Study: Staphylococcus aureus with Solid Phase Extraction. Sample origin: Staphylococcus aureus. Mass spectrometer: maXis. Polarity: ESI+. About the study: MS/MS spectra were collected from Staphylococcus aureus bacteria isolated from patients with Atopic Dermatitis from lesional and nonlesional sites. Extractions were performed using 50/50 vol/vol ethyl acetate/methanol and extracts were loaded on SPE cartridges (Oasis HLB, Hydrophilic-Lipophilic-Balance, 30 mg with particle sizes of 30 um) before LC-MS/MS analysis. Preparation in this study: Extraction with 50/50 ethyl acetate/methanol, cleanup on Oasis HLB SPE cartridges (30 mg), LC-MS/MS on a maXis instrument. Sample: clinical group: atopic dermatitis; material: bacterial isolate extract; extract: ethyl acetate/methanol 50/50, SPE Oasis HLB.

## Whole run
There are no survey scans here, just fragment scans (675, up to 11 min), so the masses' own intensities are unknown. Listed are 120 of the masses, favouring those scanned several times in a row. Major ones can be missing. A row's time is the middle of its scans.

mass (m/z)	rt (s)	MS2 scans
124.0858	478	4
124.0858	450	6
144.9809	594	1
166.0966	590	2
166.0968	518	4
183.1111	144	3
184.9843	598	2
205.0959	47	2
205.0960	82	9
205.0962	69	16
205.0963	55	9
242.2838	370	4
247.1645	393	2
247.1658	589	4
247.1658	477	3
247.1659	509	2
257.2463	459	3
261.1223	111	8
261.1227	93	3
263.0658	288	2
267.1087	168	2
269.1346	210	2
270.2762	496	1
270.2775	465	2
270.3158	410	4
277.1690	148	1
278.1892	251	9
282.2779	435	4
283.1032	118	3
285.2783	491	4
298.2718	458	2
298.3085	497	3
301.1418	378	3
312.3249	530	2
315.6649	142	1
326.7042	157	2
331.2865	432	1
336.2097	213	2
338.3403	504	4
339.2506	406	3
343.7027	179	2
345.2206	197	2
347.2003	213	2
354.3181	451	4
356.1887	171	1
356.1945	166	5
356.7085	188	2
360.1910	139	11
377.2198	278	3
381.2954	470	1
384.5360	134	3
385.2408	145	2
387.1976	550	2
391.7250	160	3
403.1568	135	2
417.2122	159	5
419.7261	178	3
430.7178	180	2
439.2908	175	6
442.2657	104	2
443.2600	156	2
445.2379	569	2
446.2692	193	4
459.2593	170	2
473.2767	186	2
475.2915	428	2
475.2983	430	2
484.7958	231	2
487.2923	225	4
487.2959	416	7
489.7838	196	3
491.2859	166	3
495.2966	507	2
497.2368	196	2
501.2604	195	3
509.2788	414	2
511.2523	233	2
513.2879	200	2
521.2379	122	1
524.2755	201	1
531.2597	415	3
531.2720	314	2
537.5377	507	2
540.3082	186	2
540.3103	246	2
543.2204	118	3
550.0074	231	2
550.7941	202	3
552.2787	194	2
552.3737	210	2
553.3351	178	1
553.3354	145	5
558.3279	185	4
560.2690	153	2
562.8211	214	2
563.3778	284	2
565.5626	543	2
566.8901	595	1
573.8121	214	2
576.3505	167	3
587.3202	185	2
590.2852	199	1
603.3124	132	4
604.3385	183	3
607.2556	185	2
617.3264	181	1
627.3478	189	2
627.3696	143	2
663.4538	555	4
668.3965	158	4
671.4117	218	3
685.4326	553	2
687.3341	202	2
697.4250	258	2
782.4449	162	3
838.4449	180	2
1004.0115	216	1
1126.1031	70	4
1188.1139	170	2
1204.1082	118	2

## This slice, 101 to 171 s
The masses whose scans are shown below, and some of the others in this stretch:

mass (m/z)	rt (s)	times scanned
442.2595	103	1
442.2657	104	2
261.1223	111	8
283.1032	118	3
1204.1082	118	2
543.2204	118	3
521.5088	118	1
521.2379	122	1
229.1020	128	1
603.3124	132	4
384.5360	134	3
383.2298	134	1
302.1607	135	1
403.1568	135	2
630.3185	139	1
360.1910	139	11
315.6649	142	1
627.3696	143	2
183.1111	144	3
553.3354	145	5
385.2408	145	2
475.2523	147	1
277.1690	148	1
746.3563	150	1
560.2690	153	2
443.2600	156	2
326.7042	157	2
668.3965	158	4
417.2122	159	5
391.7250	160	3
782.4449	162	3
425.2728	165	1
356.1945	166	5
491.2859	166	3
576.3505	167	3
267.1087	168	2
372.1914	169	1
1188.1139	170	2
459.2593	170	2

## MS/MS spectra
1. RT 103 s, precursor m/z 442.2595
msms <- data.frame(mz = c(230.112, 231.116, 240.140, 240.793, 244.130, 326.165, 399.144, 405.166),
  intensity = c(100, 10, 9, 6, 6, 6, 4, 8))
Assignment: Ion C20H36N5O6+, likely [M+H]+ of C20H35N5O6; structure open. A better scan would help confirm this.
Peak formulas, by exact mass: 244.130 = C10H18N3O4+ | 240.140 = C16H18NO+ | 230.112 = C9H16N3O4+
Candidates for C20H35N5O6 [M+H]+, with the chance of each: CCC(C)C(N)C(=O)NC(C(=O)N1CCCC1C(=O)NC(CC(N)=O)C(=O)O)C(C)C (in silico) (0.08) | CC(C)CC(N)C(=O)NC(C(=O)N1CCCC1C(=O)NC(CC(N)=O)C(=O)O)C(C)C (in silico) (0.04) | none of these (0.88)

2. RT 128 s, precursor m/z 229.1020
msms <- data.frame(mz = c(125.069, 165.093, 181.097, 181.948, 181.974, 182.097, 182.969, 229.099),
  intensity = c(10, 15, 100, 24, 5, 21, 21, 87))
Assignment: [M+H]+ of C10H16N2O2S; a weak lead is cyclo(methionylpropyl), CSCCC1NC(=O)C2CCCN2C1=O or something close to it.
Peak formulas, by exact mass: 229.099 = C10H17N2O2S+ (precursor) | 181.097 = C9H13N2O2+ (loss of CH4S) | 125.069 = C6H9N2O+

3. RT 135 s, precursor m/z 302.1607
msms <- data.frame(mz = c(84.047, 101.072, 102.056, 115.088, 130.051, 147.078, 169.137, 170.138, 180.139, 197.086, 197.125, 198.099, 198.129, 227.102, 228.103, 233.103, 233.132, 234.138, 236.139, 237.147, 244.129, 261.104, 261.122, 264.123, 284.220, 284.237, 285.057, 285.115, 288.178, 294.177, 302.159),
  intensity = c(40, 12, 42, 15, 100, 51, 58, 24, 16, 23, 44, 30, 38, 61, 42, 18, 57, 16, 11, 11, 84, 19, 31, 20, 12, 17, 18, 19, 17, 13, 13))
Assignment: Ion formula probably C14H24NO6+. A better scan would help confirm this.

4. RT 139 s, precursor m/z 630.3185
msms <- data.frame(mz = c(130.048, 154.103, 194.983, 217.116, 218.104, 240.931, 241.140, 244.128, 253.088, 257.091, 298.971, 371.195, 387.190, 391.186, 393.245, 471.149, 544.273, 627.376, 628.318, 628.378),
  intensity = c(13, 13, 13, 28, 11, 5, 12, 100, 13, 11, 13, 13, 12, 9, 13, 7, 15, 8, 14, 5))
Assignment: Ion C30H44N7O8+, likely [M+H]+ of C30H43N7O8; structure open. Class: Polypeptides. A better scan would help confirm this.
Peak formulas, by exact mass: 544.273 = C27H38N5O7+ (loss of C3H6N2O) | 471.149 = C22H23N4O8+ | 257.091 = C14H13N2O3+
Candidates for C30H43N7O8 [M+H]+, with the chance of each: NCCCCC(NC(=O)C1CCC(=O)N1)C(=O)NC(Cc1ccccc1)C(=O)N1CCCC1C(=O)NC(CCC(N)=O)C(=O)O (in silico) (0.18) | none of these (0.82)

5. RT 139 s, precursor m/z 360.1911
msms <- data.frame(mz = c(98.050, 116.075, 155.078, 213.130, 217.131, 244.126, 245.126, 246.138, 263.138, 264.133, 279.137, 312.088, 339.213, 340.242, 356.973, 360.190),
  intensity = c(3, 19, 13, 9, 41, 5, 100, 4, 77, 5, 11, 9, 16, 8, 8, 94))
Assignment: [M+H]+ of C19H25N3O4; a weak lead is Pro-Phe-Pro, O=C(NC(Cc1ccccc1)C(=O)N1CCCC1C(=O)O)C1CCCN1 or something close to it. Class: Polypeptides.
Peak formulas, by exact mass: 360.190 = C19H26N3O4+ (precursor) | 264.133 = C13H18N3O3+ (loss of C6H8O) | 263.138 = C14H19N2O3+ (loss of C5H7NO) | 245.126 = C14H17N2O2+ | 244.126 = C10H18N3O4+ | 217.131 = C13H17N2O+

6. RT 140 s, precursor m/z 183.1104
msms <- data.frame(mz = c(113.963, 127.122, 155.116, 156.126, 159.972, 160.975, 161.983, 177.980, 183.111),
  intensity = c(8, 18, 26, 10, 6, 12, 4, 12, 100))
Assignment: Ion formula C9H15N2O2+; adduct and structure open. A better scan would help confirm this.

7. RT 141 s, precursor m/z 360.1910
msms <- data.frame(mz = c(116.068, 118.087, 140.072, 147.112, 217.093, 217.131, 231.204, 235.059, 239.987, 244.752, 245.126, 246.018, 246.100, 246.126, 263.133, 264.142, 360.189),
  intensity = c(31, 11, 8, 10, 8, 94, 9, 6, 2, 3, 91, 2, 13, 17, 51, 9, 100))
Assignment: [M+H]+ of C19H25N3O4; a weak lead is Pro-Phe-Pro, O=C(NC(Cc1ccccc1)C(=O)N1CCCC1C(=O)O)C1CCCN1 or something close to it. Class: Polypeptides.
Peak formulas, by exact mass: 360.189 = C19H26N3O4+ (precursor) | 246.126 = C18H16N+ | 246.100 = C16H12N3+ | 245.126 = C14H17N2O2+ | 217.131 = C13H17N2O+ | 147.112 = C6H15N2O2+ | 118.087 = C5H12NO2+

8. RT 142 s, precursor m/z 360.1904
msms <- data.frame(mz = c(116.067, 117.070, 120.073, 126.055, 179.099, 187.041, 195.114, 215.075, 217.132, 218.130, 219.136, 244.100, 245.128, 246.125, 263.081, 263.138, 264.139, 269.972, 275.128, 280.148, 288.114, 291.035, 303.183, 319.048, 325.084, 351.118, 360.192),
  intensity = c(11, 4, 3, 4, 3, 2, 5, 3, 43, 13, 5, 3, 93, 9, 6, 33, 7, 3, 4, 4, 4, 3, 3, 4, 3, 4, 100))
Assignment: [M+H]+ of C19H25N3O4; a weak lead is Pro-Phe-Pro, O=C(NC(Cc1ccccc1)C(=O)N1CCCC1C(=O)O)C1CCCN1 or something close to it. Class: Polypeptides.
Peak formulas, by exact mass: 360.192 = C19H26N3O4+ (precursor) | 275.128 = C16H19O4+ (loss of C3H7N3) | 263.138 = C14H19N2O3+ (loss of C5H7NO) | 245.128 = C14H17N2O2+ | 217.132 = C13H17N2O+ | 126.055 = C6H8NO2+

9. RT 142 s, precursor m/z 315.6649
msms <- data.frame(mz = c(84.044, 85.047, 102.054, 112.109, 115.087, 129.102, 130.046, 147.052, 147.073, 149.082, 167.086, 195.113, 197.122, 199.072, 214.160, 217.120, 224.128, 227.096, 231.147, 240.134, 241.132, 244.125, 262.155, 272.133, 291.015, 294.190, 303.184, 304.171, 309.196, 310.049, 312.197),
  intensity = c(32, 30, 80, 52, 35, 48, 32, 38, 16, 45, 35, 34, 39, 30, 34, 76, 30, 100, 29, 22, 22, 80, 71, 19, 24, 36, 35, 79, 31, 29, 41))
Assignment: By mass alone: 115.087 C5H11N2O+, 102.054 C4H8NO2+.

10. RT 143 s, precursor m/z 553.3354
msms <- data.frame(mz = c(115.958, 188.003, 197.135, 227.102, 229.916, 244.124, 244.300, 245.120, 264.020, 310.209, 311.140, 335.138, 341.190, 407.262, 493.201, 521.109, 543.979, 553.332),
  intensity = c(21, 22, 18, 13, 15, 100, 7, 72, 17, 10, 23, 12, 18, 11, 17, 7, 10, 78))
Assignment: Ion formula probably C26H45N6O7+. A better scan would help confirm this.
Peak formulas, by exact mass: 553.332 = C26H45N6O7+ (precursor) | 341.190 = C14H25N6O4+ | 244.124 = C5H18N5O6+
Candidates for C26H44N6O7 [M+H]+, with the chance of each: CC(C)CC(N)C(=O)N1CCCC1C(=O)NC(C(=O)N1CCCC1C(=O)NC(CCC(N)=O)C(=O)O)C(C)C (0.24) | none of these (0.76)

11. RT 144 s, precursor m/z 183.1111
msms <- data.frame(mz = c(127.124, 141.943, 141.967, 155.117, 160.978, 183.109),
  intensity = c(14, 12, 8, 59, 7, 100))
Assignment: Neutral losses: CO to 155.117. By mass alone: 127.124 C7H15N2+. Formula candidates: C9H15N2O2+ 0.14.

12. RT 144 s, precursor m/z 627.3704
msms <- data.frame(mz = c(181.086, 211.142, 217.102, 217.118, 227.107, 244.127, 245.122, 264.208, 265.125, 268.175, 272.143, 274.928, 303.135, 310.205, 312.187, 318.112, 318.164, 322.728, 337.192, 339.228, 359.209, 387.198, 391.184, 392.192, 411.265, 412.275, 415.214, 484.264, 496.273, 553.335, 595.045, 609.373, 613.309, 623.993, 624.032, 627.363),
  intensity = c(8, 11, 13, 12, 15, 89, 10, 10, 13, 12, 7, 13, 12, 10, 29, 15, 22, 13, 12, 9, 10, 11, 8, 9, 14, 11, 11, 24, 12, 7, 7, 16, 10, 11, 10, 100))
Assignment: Ion C29H51N6O9+, likely [M+H]+ of C29H50N6O9; structure open. A better scan would help confirm this.
Peak formulas, by exact mass: 627.363 = C29H51N6O9+ (precursor) | 553.335 = C26H45N6O7+ (loss of C3H6O2) | 496.273 = C23H38N5O7+ | 411.265 = C18H39N2O8+ | 318.112 = C20H16NO3+ | 264.208 = C15H26N3O+ | 181.086 = C10H13O3+
Candidates for C29H50N6O9 [M+H]+, with the chance of each: CCC(C)C(NC(=O)C1CCCN1C(=O)C(N)C(C)C)C(=O)NC(C(=O)N1CCCC1C(=O)NC(C(=O)O)C(C)O)C(C)O (0.14) | none of these (0.86)

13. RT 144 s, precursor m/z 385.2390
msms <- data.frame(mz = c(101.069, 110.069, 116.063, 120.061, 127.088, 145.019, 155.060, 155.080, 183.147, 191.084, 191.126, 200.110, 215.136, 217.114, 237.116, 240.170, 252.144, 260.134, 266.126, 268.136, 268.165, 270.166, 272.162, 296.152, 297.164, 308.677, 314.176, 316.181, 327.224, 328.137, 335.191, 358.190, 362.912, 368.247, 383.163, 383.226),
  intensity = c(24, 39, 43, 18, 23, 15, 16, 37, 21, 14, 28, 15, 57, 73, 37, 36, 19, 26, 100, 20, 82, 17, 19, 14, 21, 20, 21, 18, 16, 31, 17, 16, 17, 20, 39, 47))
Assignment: Ion C18H33N4O5+, likely [M+H]+ of C18H32N4O5; structure open. A better scan would help confirm this.
Peak formulas, by exact mass: 327.224 = C17H31N2O4+ (loss of CH2N2O) | 270.166 = C14H24NO4+ | 268.165 = C13H22N3O3+ | 240.170 = C12H22N3O2+ | 237.116 = C7H17N4O5+ | 215.136 = C10H19N2O3+ | 191.084 = C15H11+ | 183.147 = C10H19N2O+ | 155.080 = C7H11N2O2+ | 155.060 = C10H7N2+ | 127.088 = C6H11N2O+ | 101.069 = C4H9N2O+
Candidates for C18H32N4O5 [M+H]+, with the chance of each: CCC(C)C(N)C(=O)NCC(=O)N1CCCC1C(=O)NC(C(=O)O)C(C)C (in silico) (0.05) | CC(C)CC(N)C(=O)NCC(=O)N1CCCC1C(=O)NC(C(=O)O)C(C)C (in silico) (0.05) | none of these (0.90)

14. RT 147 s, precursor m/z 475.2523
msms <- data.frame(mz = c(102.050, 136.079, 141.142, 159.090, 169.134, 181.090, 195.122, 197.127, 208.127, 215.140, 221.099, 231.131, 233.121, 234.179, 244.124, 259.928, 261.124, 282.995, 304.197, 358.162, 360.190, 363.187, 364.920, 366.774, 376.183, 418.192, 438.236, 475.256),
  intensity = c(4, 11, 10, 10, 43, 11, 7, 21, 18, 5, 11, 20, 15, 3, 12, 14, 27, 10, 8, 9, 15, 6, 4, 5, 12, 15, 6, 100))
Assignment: Ion C24H35N4O6+, likely [M+H]+ of C24H34N4O6; structure open. Class: Polypeptides. A better scan would help confirm this.
Peak formulas, by exact mass: 475.256 = C24H35N4O6+ (precursor) | 418.192 = C21H28N3O6+ (loss of C3H7N) | 376.183 = C19H26N3O5+ (loss of C5H9NO) | 363.187 = C19H27N2O5+ | 360.190 = C19H26N3O4+ | 358.162 = C20H24NO5+ | 234.179 = C10H24N3O3+ | 233.121 = C8H17N4O4+ | 231.131 = C10H19N2O4+ | 208.127 = C7H18N3O4+ | 197.127 = C10H17N2O2+ | 169.134 = C9H17N2O+ | 159.090 = C10H11N2+
Candidates for C24H34N4O6 [M+H]+, with the chance of each: CC(C)C(N)C(=O)N1CCCC1C(=O)NC(Cc1ccc(O)cc1)C(=O)N1CCCC1C(=O)O (in silico) (0.15) | none of these (0.85)

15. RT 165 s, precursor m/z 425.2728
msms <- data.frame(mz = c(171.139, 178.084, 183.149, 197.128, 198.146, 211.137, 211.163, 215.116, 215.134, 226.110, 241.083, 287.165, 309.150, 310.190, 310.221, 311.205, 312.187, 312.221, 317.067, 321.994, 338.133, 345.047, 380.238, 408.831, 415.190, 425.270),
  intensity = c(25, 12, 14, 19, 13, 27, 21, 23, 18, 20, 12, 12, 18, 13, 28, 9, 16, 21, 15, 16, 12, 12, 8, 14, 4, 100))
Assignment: Ion C21H37N4O5+, likely [M+H]+ of C21H36N4O5; structure open. A better scan would help confirm this.
Peak formulas, by exact mass: 425.270 = C21H37N4O5+ (precursor) | 312.187 = C15H26N3O4+ | 311.205 = C15H27N4O3+ | 310.190 = C19H24N3O+ | 287.165 = C18H23O3+ | 241.083 = C10H13N2O5+ | 215.116 = C13H15N2O+ | 211.137 = C6H19N4O4+ | 197.128 = C10H17N2O2+ | 183.149 = C10H19N2O+ | 178.084 = C10H12NO2+ | 171.139 = C10H19O2+
Candidates for C21H36N4O5 [M+H]+, with the chance of each: CC(C)CC(N)C(=O)N1CCCC1C(=O)NC(C(=O)N1CCCC1C(=O)O)C(C)C (in silico) (0.12) | CCC(C)C(N)C(=O)N1CCCC1C(=O)NC(C(=O)N1CCCC1C(=O)O)C(C)C (in silico) (0.03) | none of these (0.85)

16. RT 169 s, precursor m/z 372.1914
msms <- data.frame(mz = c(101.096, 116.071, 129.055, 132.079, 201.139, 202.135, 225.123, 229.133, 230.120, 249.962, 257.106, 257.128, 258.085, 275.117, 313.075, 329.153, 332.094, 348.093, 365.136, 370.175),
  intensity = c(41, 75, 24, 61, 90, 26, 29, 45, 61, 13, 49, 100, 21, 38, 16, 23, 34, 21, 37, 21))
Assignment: Ion C20H26N3O4+, likely [M+H]+ of C20H25N3O4; structure open. Class: Carboxylic acids and derivatives. A better scan would help confirm this.
Peak formulas, by exact mass: 275.117 = C18H15N2O+ | 258.085 = C13H12N3O3+ | 257.128 = C15H17N2O2+ | 257.106 = C18H13N2+ | 229.133 = C14H17N2O+ | 225.123 = C11H17N2O3+ | 201.139 = C13H17N2+ | 132.079 = C9H10N+ | 129.055 = C6H9O3+ | 116.071 = C5H10NO2+ | 101.096 = C6H13O+

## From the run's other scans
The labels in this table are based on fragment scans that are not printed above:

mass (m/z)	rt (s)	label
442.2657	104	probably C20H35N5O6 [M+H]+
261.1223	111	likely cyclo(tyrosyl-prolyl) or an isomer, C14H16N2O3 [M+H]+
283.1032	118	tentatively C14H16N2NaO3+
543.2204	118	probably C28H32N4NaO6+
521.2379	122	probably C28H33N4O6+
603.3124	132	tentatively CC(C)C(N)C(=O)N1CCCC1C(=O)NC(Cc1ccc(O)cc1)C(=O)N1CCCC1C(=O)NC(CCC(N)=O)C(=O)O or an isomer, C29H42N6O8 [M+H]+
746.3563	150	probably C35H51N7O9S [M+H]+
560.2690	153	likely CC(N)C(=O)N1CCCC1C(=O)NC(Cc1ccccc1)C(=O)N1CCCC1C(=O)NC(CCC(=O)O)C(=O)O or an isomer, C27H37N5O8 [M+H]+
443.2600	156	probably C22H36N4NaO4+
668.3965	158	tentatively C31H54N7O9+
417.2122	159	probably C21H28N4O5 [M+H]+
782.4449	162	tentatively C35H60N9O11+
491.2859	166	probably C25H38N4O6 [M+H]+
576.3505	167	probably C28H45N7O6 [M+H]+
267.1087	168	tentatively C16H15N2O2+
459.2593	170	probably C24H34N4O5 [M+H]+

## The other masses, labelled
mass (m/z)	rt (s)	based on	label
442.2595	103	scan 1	probably C20H35N5O6 [M+H]+
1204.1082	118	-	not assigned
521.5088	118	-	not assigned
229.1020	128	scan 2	tentatively cyclo(methionylpropyl) or an isomer, C10H16N2O2S [M+H]+
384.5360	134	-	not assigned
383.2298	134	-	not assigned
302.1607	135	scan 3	tentatively C14H24NO6+
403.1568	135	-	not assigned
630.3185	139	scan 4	probably C30H43N7O8 [M+H]+
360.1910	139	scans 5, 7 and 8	tentatively Pro-Phe-Pro or an isomer, C19H25N3O4 [M+H]+
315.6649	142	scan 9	not assigned
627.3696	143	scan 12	probably C29H50N6O9 [M+H]+
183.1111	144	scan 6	probably C9H15N2O2+
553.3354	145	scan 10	tentatively C26H45N6O7+
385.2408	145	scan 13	probably C18H32N4O5 [M+H]+
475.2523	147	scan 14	probably C24H34N4O6 [M+H]+
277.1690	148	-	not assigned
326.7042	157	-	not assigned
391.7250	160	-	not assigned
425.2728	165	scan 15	probably C21H36N4O5 [M+H]+
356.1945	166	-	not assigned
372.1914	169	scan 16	probably C20H25N3O4 [M+H]+
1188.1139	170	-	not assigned